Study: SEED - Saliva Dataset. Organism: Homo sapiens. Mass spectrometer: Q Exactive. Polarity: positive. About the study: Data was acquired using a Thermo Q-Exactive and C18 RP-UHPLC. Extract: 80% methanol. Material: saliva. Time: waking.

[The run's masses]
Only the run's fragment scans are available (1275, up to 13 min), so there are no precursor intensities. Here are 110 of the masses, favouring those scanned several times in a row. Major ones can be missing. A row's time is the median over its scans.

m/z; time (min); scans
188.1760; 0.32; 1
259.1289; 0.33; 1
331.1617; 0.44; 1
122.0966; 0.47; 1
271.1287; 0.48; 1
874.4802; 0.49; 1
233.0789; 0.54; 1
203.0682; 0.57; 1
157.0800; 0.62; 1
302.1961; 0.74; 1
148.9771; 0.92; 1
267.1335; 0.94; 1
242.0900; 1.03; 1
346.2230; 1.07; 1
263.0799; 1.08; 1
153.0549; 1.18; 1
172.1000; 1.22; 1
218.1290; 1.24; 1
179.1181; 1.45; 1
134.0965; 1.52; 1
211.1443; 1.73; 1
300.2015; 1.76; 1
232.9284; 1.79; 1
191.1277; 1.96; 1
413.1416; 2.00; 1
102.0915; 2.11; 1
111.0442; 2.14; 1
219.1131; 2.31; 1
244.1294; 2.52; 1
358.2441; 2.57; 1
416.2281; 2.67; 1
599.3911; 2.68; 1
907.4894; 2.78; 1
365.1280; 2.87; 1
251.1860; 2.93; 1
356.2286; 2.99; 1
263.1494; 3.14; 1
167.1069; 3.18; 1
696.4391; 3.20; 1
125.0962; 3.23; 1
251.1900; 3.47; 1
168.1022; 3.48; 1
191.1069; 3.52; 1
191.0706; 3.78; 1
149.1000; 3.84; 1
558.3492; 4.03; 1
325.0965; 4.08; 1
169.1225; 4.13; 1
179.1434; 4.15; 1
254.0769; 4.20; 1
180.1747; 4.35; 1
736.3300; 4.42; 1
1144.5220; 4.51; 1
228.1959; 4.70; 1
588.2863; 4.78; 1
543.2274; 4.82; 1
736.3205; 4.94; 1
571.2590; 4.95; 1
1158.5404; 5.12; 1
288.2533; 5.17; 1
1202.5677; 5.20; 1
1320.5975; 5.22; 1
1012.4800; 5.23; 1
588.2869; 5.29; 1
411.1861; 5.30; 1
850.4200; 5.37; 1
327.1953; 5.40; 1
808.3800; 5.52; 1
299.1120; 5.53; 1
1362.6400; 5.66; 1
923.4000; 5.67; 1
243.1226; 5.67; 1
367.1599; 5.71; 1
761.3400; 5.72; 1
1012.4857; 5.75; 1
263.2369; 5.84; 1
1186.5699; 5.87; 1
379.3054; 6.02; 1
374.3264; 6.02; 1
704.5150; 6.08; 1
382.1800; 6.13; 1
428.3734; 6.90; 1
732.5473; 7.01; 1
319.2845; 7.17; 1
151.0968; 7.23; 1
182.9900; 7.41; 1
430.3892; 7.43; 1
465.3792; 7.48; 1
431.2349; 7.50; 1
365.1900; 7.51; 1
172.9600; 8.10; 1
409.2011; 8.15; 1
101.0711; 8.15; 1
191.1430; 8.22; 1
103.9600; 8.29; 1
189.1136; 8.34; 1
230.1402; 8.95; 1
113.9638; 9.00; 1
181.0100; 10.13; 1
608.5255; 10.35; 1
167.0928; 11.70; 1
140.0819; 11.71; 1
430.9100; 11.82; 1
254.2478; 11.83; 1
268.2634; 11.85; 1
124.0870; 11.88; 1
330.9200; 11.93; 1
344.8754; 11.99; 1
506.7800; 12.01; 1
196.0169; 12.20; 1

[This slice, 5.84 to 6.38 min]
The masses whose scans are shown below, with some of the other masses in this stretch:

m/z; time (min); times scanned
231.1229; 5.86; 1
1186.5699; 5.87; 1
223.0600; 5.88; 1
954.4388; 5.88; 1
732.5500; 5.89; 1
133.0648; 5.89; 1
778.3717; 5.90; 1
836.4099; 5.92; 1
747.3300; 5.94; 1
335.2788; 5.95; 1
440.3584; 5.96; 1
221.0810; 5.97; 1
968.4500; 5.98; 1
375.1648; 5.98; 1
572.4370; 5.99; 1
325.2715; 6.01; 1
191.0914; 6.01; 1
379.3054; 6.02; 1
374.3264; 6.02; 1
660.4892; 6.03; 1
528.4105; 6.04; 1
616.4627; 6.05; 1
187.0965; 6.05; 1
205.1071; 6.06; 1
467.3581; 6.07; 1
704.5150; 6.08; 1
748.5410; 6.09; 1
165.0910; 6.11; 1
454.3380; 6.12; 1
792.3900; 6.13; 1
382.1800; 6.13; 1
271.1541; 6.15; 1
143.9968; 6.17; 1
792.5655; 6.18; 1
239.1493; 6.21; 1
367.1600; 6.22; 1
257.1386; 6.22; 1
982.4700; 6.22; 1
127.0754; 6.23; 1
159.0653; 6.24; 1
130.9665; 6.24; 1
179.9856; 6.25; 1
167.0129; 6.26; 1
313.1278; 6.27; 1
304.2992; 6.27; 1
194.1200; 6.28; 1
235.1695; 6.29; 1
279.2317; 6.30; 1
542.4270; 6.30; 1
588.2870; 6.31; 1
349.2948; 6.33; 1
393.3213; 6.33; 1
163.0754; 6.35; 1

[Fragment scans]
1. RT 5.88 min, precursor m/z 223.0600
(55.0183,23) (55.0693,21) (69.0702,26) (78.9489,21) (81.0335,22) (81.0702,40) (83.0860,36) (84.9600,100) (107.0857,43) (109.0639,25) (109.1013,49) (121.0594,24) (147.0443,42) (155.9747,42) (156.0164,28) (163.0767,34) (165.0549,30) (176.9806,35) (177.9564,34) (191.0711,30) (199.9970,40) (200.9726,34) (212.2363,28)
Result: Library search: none. No confident formula. By mass alone: 83.0860 C6H11+, 81.0702 C6H9+, 81.0335 C5H5O+, 69.0702 C5H9+, 55.0183 C3H3O+.

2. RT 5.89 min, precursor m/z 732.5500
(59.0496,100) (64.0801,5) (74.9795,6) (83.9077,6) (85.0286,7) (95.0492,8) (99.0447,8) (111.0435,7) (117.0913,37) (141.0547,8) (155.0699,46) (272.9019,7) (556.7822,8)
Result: Tentatively PPG (12), CC(O)COC(C)COC(C)COC(C)COC(C)COC(C)COC(C)COC(C)COC(C)COC(C)COC(C)COC(C)CO (C36H74O13, [M+NH4]+).
Fragment ions: 59.0496: C3H7O+ | 85.0286: C4H5O2+ | 95.0492: C6H7O+ | 99.0447: C5H7O2+ | 111.0435: C6H7O2+ | 117.0913: C6H13O2+ | 141.0547: C7H9O3+ | 155.0699: C8H11O3+
Ranked candidates for C36H74O13 [M+NH4]+: PPG (12), CC(O)COC(C)COC(C)COC(C)COC(C)COC(C)COC(C)COC(C)COC(C)COC(C)COC(C)COC(C)CO 0.51 | something else 0.49

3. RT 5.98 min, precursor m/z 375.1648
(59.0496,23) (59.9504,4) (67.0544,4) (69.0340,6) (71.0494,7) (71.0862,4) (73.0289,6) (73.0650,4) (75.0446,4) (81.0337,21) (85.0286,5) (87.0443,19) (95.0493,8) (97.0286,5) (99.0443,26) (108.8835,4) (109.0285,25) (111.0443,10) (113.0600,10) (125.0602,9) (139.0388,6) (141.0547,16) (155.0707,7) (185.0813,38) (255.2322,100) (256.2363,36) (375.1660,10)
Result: Ion formula probably C17H27O9+.
Fragment ions: 59.0496: C3H7O+ | 69.0340: C4H5O+ | 71.0494: C4H7O+ | 73.0289: C3H5O2+ | 73.0650: C4H9O+ | 81.0337: C5H5O+ | 85.0286: C4H5O2+ | 87.0443: C4H7O2+ | 95.0493: C6H7O+ | 97.0286: C5H5O2+ | 99.0443: C5H7O2+ | 109.0285: C6H5O2+ | 111.0443: C6H7O2+ | 113.0600: C6H9O2+ | 125.0602: C7H9O2+ | 139.0388: C7H7O3+ | 141.0547: C7H9O3+ | 155.0707: C8H11O3+ | 185.0813: C9H13O4+ | 375.1660: C17H27O9+ precursor

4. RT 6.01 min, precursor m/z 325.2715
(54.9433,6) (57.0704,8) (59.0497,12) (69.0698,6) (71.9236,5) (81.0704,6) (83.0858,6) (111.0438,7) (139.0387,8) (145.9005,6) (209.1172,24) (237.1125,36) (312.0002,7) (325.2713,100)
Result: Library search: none. No confident formula. By mass alone: 83.0858 C6H11+, 81.0704 C6H9+, 69.0698 C5H9+, 59.0497 C3H7O+, 57.0704 C4H9+.

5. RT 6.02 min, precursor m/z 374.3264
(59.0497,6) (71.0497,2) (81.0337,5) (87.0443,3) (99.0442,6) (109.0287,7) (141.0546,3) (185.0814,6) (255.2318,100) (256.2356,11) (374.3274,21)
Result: Tentatively bis(2-hydroxyethyl)-methyl-(2-tetradecanoyloxyethyl)azanium, CCCCCCCCCCCCCC(=O)OCC[N+](C)(CCO)CCO or a related isomer (C21H44NO4, [M]+).
Fragment ions: 59.0497: C3H7O+ | 81.0337: C5H5O+ | 99.0442: C5H7O2+ | 109.0287: C6H5O2+ | 255.2318: C16H31O2+ | 374.3274: C21H44NO4+ precursor

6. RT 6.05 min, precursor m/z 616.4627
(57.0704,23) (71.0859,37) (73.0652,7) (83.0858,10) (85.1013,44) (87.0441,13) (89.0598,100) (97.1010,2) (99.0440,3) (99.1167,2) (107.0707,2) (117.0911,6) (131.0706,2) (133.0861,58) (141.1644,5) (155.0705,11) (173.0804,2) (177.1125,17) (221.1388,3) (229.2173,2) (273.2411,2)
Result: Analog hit: Polidocanol | CCCCCCCCCCCCOCCOCCOCCOCCOCCOCCOCCOCCOCCO | [M+NH4]+ | delta +15.9949 | +O. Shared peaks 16, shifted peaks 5. Formula C30H62O11, [M+NH4]+. Probably an extra oxygen (hydroxylated or oxidized form); the site is not known. The link is tentative.
Fragment ions: 57.0704: C4H9+ | 71.0859: C5H11+ | 73.0652: C4H9O+ | 83.0858: C6H11+ | 85.1013: C6H13+ | 87.0441: C4H7O2+ | 89.0598: C4H9O2+ | 97.1010: C7H13+ | 99.1167: C7H15+ | 107.0707: C4H11O3+ | 117.0911: C6H13O2+ | 131.0706: C6H11O3+ | 133.0861: C6H13O3+ | 177.1125: C8H17O4+ | 221.1388: C10H21O5+ | 229.2173: C14H29O2+

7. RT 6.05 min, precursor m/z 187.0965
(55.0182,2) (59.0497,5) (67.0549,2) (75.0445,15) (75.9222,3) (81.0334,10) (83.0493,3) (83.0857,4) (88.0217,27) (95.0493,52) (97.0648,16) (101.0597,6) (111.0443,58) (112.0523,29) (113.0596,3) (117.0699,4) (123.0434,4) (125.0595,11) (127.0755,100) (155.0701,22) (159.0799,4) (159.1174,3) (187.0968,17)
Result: The ion is C9H15O4+.
Fragment ions: 59.0497: C3H7O+ | 75.0445: C3H7O2+ | 81.0334: C5H5O+ | 83.0857: C6H11+ | 95.0493: C6H7O+ (C3H8O3 lost) | 97.0648: C6H9O+ (C3H6O3 lost) | 101.0597: C5H9O2+ (C4H6O2 lost) | 111.0443: C6H7O2+ (C3H8O2 lost) | 123.0434: C7H7O2+ | 125.0595: C7H9O2+ (C2H6O2 lost) | 127.0755: C7H11O2+ (C2H4O2 lost) | 155.0701: C8H11O3+ (CH4O lost) | 187.0968: C9H15O4+ precursor

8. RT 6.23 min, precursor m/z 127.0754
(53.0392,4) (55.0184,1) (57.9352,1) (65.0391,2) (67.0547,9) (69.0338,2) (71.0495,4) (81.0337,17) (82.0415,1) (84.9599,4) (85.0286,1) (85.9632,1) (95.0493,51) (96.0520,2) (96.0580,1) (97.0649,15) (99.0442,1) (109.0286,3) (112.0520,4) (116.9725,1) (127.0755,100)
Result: Likely formula C7H10O2 ([M+H]+, ion C7H11O2+).
Fragment ions: 53.0392: C4H5+ (C3H6O2 lost) | 67.0547: C5H7+ (C2H4O2 lost) | 71.0495: C4H7O+ (C3H4O lost) | 81.0337: C5H5O+ (C2H6O lost) | 95.0493: C6H7O+ (CH4O lost) | 97.0649: C6H9O+ (CH2O lost) | 127.0755: C7H11O2+ precursor

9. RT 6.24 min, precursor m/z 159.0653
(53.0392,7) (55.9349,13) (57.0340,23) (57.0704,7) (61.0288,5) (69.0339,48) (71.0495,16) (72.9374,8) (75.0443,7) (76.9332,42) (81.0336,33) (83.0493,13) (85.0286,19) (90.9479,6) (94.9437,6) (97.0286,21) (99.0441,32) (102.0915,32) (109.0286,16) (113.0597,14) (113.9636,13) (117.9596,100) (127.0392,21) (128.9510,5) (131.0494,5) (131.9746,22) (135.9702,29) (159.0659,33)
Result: Likely formula C7H10O4 ([M+H]+, ion C7H11O4+).
Fragment ions: 53.0392: C4H5+ | 57.0340: C3H5O+ | 57.0704: C4H9+ | 61.0288: C2H5O2+ (C5H6O2 lost) | 69.0339: C4H5O+ (C3H6O3 lost) | 71.0495: C4H7O+ (C3H4O3 lost) | 75.0443: C3H7O2+ (C4H4O2 lost) | 81.0336: C5H5O+ (C2H6O3 lost) | 83.0493: C5H7O+ (C2H4O3 lost) | 85.0286: C4H5O2+ (C3H6O2 lost) | 97.0286: C5H5O2+ (C2H6O2 lost) | 99.0441: C5H7O2+ (C2H4O2 lost) | 109.0286: C6H5O2+ | 113.0597: C6H9O2+ (CH2O2 lost) | 127.0392: C6H7O3+ (CH4O lost) | 159.0659: C7H11O4+ precursor

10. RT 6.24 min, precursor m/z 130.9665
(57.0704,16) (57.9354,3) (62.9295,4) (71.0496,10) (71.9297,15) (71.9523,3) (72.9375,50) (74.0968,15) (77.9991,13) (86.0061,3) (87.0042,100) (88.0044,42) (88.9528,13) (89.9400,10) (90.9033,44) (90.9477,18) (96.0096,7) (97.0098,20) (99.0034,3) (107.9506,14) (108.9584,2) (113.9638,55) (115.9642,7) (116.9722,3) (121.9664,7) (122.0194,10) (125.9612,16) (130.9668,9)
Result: Probably not a sample metabolite as such: iron adduct ion, FeC2H5NO2+.

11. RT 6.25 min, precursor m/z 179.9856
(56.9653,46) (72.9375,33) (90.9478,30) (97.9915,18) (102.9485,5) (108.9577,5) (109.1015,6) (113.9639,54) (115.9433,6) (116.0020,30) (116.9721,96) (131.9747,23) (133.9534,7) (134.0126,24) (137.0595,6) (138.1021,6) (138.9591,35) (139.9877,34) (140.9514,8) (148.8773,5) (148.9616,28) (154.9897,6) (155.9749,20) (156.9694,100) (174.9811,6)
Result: Probably not a sample metabolite as such: iron adduct ion, FeC5H6N3O+.

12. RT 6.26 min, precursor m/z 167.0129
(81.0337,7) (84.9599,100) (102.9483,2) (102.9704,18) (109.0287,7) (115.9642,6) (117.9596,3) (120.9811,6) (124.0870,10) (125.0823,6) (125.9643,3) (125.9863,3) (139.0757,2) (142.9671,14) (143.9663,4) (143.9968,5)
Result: Likely inorganic or metal-containing ion.

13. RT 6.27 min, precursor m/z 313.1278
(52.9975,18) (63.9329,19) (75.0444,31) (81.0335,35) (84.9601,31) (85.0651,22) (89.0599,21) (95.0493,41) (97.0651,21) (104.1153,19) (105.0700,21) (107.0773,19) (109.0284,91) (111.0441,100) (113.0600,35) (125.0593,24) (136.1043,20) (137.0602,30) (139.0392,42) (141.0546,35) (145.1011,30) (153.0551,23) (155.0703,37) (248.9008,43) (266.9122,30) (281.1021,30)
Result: Ion formula probably C15H21O7+.
Fragment ions: 75.0444: C3H7O2+ | 81.0335: C5H5O+ | 85.0651: C5H9O+ | 89.0599: C4H9O2+ | 95.0493: C6H7O+ | 97.0651: C6H9O+ | 105.0700: C8H9+ | 109.0284: C6H5O2+ | 111.0441: C6H7O2+ | 113.0600: C6H9O2+ | 125.0593: C7H9O2+ | 137.0602: C8H9O2+ | 139.0392: C7H7O3+ | 141.0546: C7H9O3+ | 145.1011: C11H13+ | 153.0551: C8H9O3+ | 155.0703: C8H11O3+ | 281.1021: C14H17O6+ (CH4O lost)
Ranked candidates for C15H20O7 [M+H]+: CCC(C)(C)C(=O)OC1C2OC(=O)C3C2OC1C3C(=O)OC 0.14 | something else 0.86

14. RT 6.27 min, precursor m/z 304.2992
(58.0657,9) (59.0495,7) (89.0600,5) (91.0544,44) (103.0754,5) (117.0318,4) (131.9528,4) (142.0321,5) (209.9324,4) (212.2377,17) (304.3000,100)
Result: Benzododecinium, CCCCCCCCCCCC[N+](C)(C)Cc1ccccc1 or a close isomer (C21H38N, [M]+). A better scan would help confirm this.
Fragment ions: 58.0657: C3H8N+ | 91.0544: C7H7+ | 212.2377: C14H30N+ (C7H8 lost) | 304.3000: C21H38N+ precursor

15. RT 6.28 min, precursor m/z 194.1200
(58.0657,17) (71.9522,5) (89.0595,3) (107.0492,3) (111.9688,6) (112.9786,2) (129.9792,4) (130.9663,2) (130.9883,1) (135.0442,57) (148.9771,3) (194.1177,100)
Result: Likely formula C11H15NO2 ([M+H]+, ion C11H16NO2+).
Fragment ions: 58.0657: C3H8N+ | 107.0492: C7H7O+ (C4H9NO lost) | 135.0442: C8H7O2+ (C3H9N lost) | 194.1177: C11H16NO2+ precursor
Ranked candidates for C11H15NO2 [M+H]+: Butyl 4-aminobenzoate, CCCCOC(=O)c1ccc(N)cc1 0.35 | pentyl pyridine-4-carboxylate, CCCCCOC(=O)c1ccncc1 0.04 | something else 0.61

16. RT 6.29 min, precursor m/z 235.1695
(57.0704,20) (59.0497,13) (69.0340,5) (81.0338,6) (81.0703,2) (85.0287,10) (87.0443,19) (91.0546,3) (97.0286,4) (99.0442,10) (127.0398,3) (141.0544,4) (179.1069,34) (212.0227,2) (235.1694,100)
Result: The ion is C15H23O2+.
Fragment ions: 57.0704: C4H9+ | 59.0497: C3H7O+ | 69.0340: C4H5O+ | 81.0338: C5H5O+ | 81.0703: C6H9+ | 85.0287: C4H5O2+ | 87.0443: C4H7O2+ | 91.0546: C7H7+ | 97.0286: C5H5O2+ | 99.0442: C5H7O2+ | 179.1069: C11H15O2+ (C4H8 lost) | 235.1694: C15H23O2+ precursor

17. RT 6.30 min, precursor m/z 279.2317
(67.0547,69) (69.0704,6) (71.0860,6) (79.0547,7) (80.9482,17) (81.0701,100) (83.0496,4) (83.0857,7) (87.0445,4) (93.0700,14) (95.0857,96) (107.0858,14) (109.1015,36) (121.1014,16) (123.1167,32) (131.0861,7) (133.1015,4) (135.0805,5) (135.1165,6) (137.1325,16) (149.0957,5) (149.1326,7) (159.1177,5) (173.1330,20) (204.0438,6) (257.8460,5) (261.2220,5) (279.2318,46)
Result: The ion is C18H31O2+.
Fragment ions: 67.0547: C5H7+ | 69.0704: C5H9+ | 71.0860: C5H11+ | 79.0547: C6H7+ | 81.0701: C6H9+ | 83.0496: C5H7O+ | 83.0857: C6H11+ | 87.0445: C4H7O2+ | 93.0700: C7H9+ | 95.0857: C7H11+ | 107.0858: C8H11+ | 109.1015: C8H13+ | 121.1014: C9H13+ | 123.1167: C9H15+ | 131.0861: C10H11+ | 133.1015: C10H13+ | 135.0805: C9H11O+ | 135.1165: C10H15+ | 137.1325: C10H17+ | 149.0957: C10H13O+ | 149.1326: C11H17+ | 261.2220: C18H29O+ (H2O lost) | 279.2318: C18H31O2+ precursor

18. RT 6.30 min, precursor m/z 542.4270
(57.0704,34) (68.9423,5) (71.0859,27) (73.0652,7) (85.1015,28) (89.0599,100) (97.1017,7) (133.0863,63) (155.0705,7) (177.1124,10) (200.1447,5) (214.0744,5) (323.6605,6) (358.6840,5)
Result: Tentatively CCCCCCCCCCCOCCOCCOCCOCCOCCOCCOCCOCCO or a related isomer (C27H56O9, [M+NH4]+). Class: Organooxygen compounds.
Fragment ions: 57.0704: C4H9+ | 71.0859: C5H11+ | 73.0652: C4H9O+ | 85.1015: C6H13+ | 89.0599: C4H9O2+ | 97.1017: C7H13+ | 133.0863: C6H13O3+ | 155.0705: C8H11O3+ | 177.1124: C8H17O4+

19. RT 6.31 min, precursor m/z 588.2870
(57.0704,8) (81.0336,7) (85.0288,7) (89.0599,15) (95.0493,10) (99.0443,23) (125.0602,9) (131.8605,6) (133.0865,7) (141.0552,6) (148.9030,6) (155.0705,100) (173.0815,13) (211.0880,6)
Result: Ion formula probably C24H46NO15+. Another ion of the same compound would help confirm this.
Fragment ions: 57.0704: C4H9+ | 81.0336: C5H5O+ | 85.0288: C4H5O2+ | 89.0599: C4H9O2+ | 95.0493: C6H7O+ | 99.0443: C5H7O2+ | 125.0602: C7H9O2+ | 133.0865: C6H13O3+ | 141.0552: C7H9O3+ | 155.0705: C8H11O3+ | 173.0815: C8H13O4+

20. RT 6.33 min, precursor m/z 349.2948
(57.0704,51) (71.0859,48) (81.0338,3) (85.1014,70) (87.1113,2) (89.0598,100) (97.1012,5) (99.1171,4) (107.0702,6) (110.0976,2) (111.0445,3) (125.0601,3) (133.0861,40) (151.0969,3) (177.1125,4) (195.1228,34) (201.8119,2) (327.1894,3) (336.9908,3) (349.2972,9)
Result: [M+H]+ of C19H40O5; probably 2-[2-[2-(2-undecoxyethoxy)ethoxy]ethoxy]ethanol, CCCCCCCCCCCOCCOCCOCCOCCO or a near isomer. Class: Organooxygen compounds.
Fragment ions: 57.0704: C4H9+ | 71.0859: C5H11+ | 85.1014: C6H13+ | 97.1012: C7H13+ | 99.1171: C7H15+ | 107.0702: C4H11O3+ | 195.1228: C8H19O5+ | 349.2972: C19H41O5+ precursor

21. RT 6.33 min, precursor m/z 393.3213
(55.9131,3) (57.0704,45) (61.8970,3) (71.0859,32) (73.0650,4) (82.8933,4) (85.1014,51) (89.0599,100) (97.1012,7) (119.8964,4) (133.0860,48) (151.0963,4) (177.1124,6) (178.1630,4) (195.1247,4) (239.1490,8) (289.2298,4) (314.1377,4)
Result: [M+H]+ of C21H44O6; probably 2-[2-[2-[2-(2-undecoxyethoxy)ethoxy]ethoxy]ethoxy]ethanol, CCCCCCCCCCCOCCOCCOCCOCCOCCO or a near isomer. Class: Organooxygen compounds.
Fragment ions: 57.0704: C4H9+ | 71.0859: C5H11+ | 85.1014: C6H13+ | 97.1012: C7H13+ | 151.0963: C6H15O4+ | 239.1490: C10H23O6+

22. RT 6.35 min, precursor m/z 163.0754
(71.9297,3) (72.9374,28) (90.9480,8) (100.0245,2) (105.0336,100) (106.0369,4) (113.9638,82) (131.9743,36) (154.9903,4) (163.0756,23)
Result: The ion is C10H11O2+. Some main peaks are unassigned, so the spectrum may be mixed.

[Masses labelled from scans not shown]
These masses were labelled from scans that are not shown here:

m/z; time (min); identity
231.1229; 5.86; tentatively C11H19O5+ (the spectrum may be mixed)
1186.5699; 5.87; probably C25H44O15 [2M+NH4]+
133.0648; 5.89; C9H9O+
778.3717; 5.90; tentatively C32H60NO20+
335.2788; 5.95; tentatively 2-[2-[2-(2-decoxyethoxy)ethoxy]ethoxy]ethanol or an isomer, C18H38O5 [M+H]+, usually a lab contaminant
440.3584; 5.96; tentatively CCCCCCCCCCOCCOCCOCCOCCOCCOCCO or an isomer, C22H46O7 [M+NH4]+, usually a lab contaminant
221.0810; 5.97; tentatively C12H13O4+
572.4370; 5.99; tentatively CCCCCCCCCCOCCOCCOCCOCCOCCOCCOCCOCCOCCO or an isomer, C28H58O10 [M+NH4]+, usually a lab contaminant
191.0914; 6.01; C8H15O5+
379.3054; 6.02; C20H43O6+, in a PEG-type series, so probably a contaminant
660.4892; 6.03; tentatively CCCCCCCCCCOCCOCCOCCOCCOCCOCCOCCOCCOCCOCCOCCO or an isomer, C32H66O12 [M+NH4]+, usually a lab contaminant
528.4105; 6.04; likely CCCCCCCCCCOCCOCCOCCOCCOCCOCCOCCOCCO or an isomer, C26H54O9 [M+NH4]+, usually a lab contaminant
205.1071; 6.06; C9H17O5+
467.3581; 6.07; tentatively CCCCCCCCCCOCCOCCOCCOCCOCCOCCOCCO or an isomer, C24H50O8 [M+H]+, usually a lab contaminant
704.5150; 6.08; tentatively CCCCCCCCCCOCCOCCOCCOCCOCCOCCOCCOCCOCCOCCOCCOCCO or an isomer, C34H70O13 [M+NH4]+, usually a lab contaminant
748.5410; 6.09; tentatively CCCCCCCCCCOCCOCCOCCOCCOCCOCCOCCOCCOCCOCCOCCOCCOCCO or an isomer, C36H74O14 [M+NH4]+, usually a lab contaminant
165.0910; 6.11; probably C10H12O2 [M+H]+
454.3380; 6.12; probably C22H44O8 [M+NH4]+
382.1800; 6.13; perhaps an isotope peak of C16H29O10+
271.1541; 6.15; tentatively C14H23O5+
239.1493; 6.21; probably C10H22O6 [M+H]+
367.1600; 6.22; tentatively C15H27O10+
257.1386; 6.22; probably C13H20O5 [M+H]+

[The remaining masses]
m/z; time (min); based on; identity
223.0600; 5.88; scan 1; unassigned
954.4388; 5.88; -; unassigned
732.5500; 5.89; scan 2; tentatively PPG (12), C36H74O13 [M+NH4]+, usually a lab contaminant
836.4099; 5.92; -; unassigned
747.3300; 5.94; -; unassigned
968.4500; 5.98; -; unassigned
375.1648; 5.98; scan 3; tentatively C17H27O9+
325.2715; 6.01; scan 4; unassigned
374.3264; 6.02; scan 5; tentatively bis(2-hydroxyethyl)-methyl-(2-tetradecanoyloxyethyl)azanium or an isomer, C21H44NO4 [M]+, usually a lab contaminant
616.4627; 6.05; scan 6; probably C30H62O11 [M+NH4]+, in a PEG-type series, so probably a contaminant
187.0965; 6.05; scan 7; C9H15O4+
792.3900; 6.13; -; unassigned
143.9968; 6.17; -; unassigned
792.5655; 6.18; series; probably an ethoxylated polymer, in a series with steps of C2H4O
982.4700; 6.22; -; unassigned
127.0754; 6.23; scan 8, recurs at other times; probably C7H10O2 [M+H]+ (perhaps background, or a peak's tail)
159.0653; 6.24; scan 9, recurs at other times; probably C7H10O4 [M+H]+ (perhaps background, or a peak's tail)
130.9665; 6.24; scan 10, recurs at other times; probably an iron adduct ion (perhaps background, or a peak's tail)
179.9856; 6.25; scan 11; probably an iron adduct ion
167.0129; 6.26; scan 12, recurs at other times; probably an inorganic or metal-containing ion (perhaps background, or a peak's tail)
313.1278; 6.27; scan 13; tentatively C15H21O7+
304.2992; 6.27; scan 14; likely Benzododecinium or an isomer, C21H38N [M]+, usually a lab contaminant
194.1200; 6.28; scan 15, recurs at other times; probably C11H15NO2 [M+H]+ (perhaps background, or a peak's tail)
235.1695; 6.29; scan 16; C15H23O2+
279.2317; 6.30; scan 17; C18H31O2+
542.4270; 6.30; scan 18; tentatively CCCCCCCCCCCOCCOCCOCCOCCOCCOCCOCCOCCO or an isomer, C27H56O9 [M+NH4]+, usually a lab contaminant
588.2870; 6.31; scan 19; tentatively C24H46NO15+
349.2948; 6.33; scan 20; likely 2-[2-[2-(2-undecoxyethoxy)ethoxy]ethoxy]ethanol or an isomer, C19H40O5 [M+H]+, usually a lab contaminant
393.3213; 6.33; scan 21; likely 2-[2-[2-[2-(2-undecoxyethoxy)ethoxy]ethoxy]ethoxy]ethanol or an isomer, C21H44O6 [M+H]+, usually a lab contaminant
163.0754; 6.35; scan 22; probably C10H11O2+ (the spectrum may be mixed)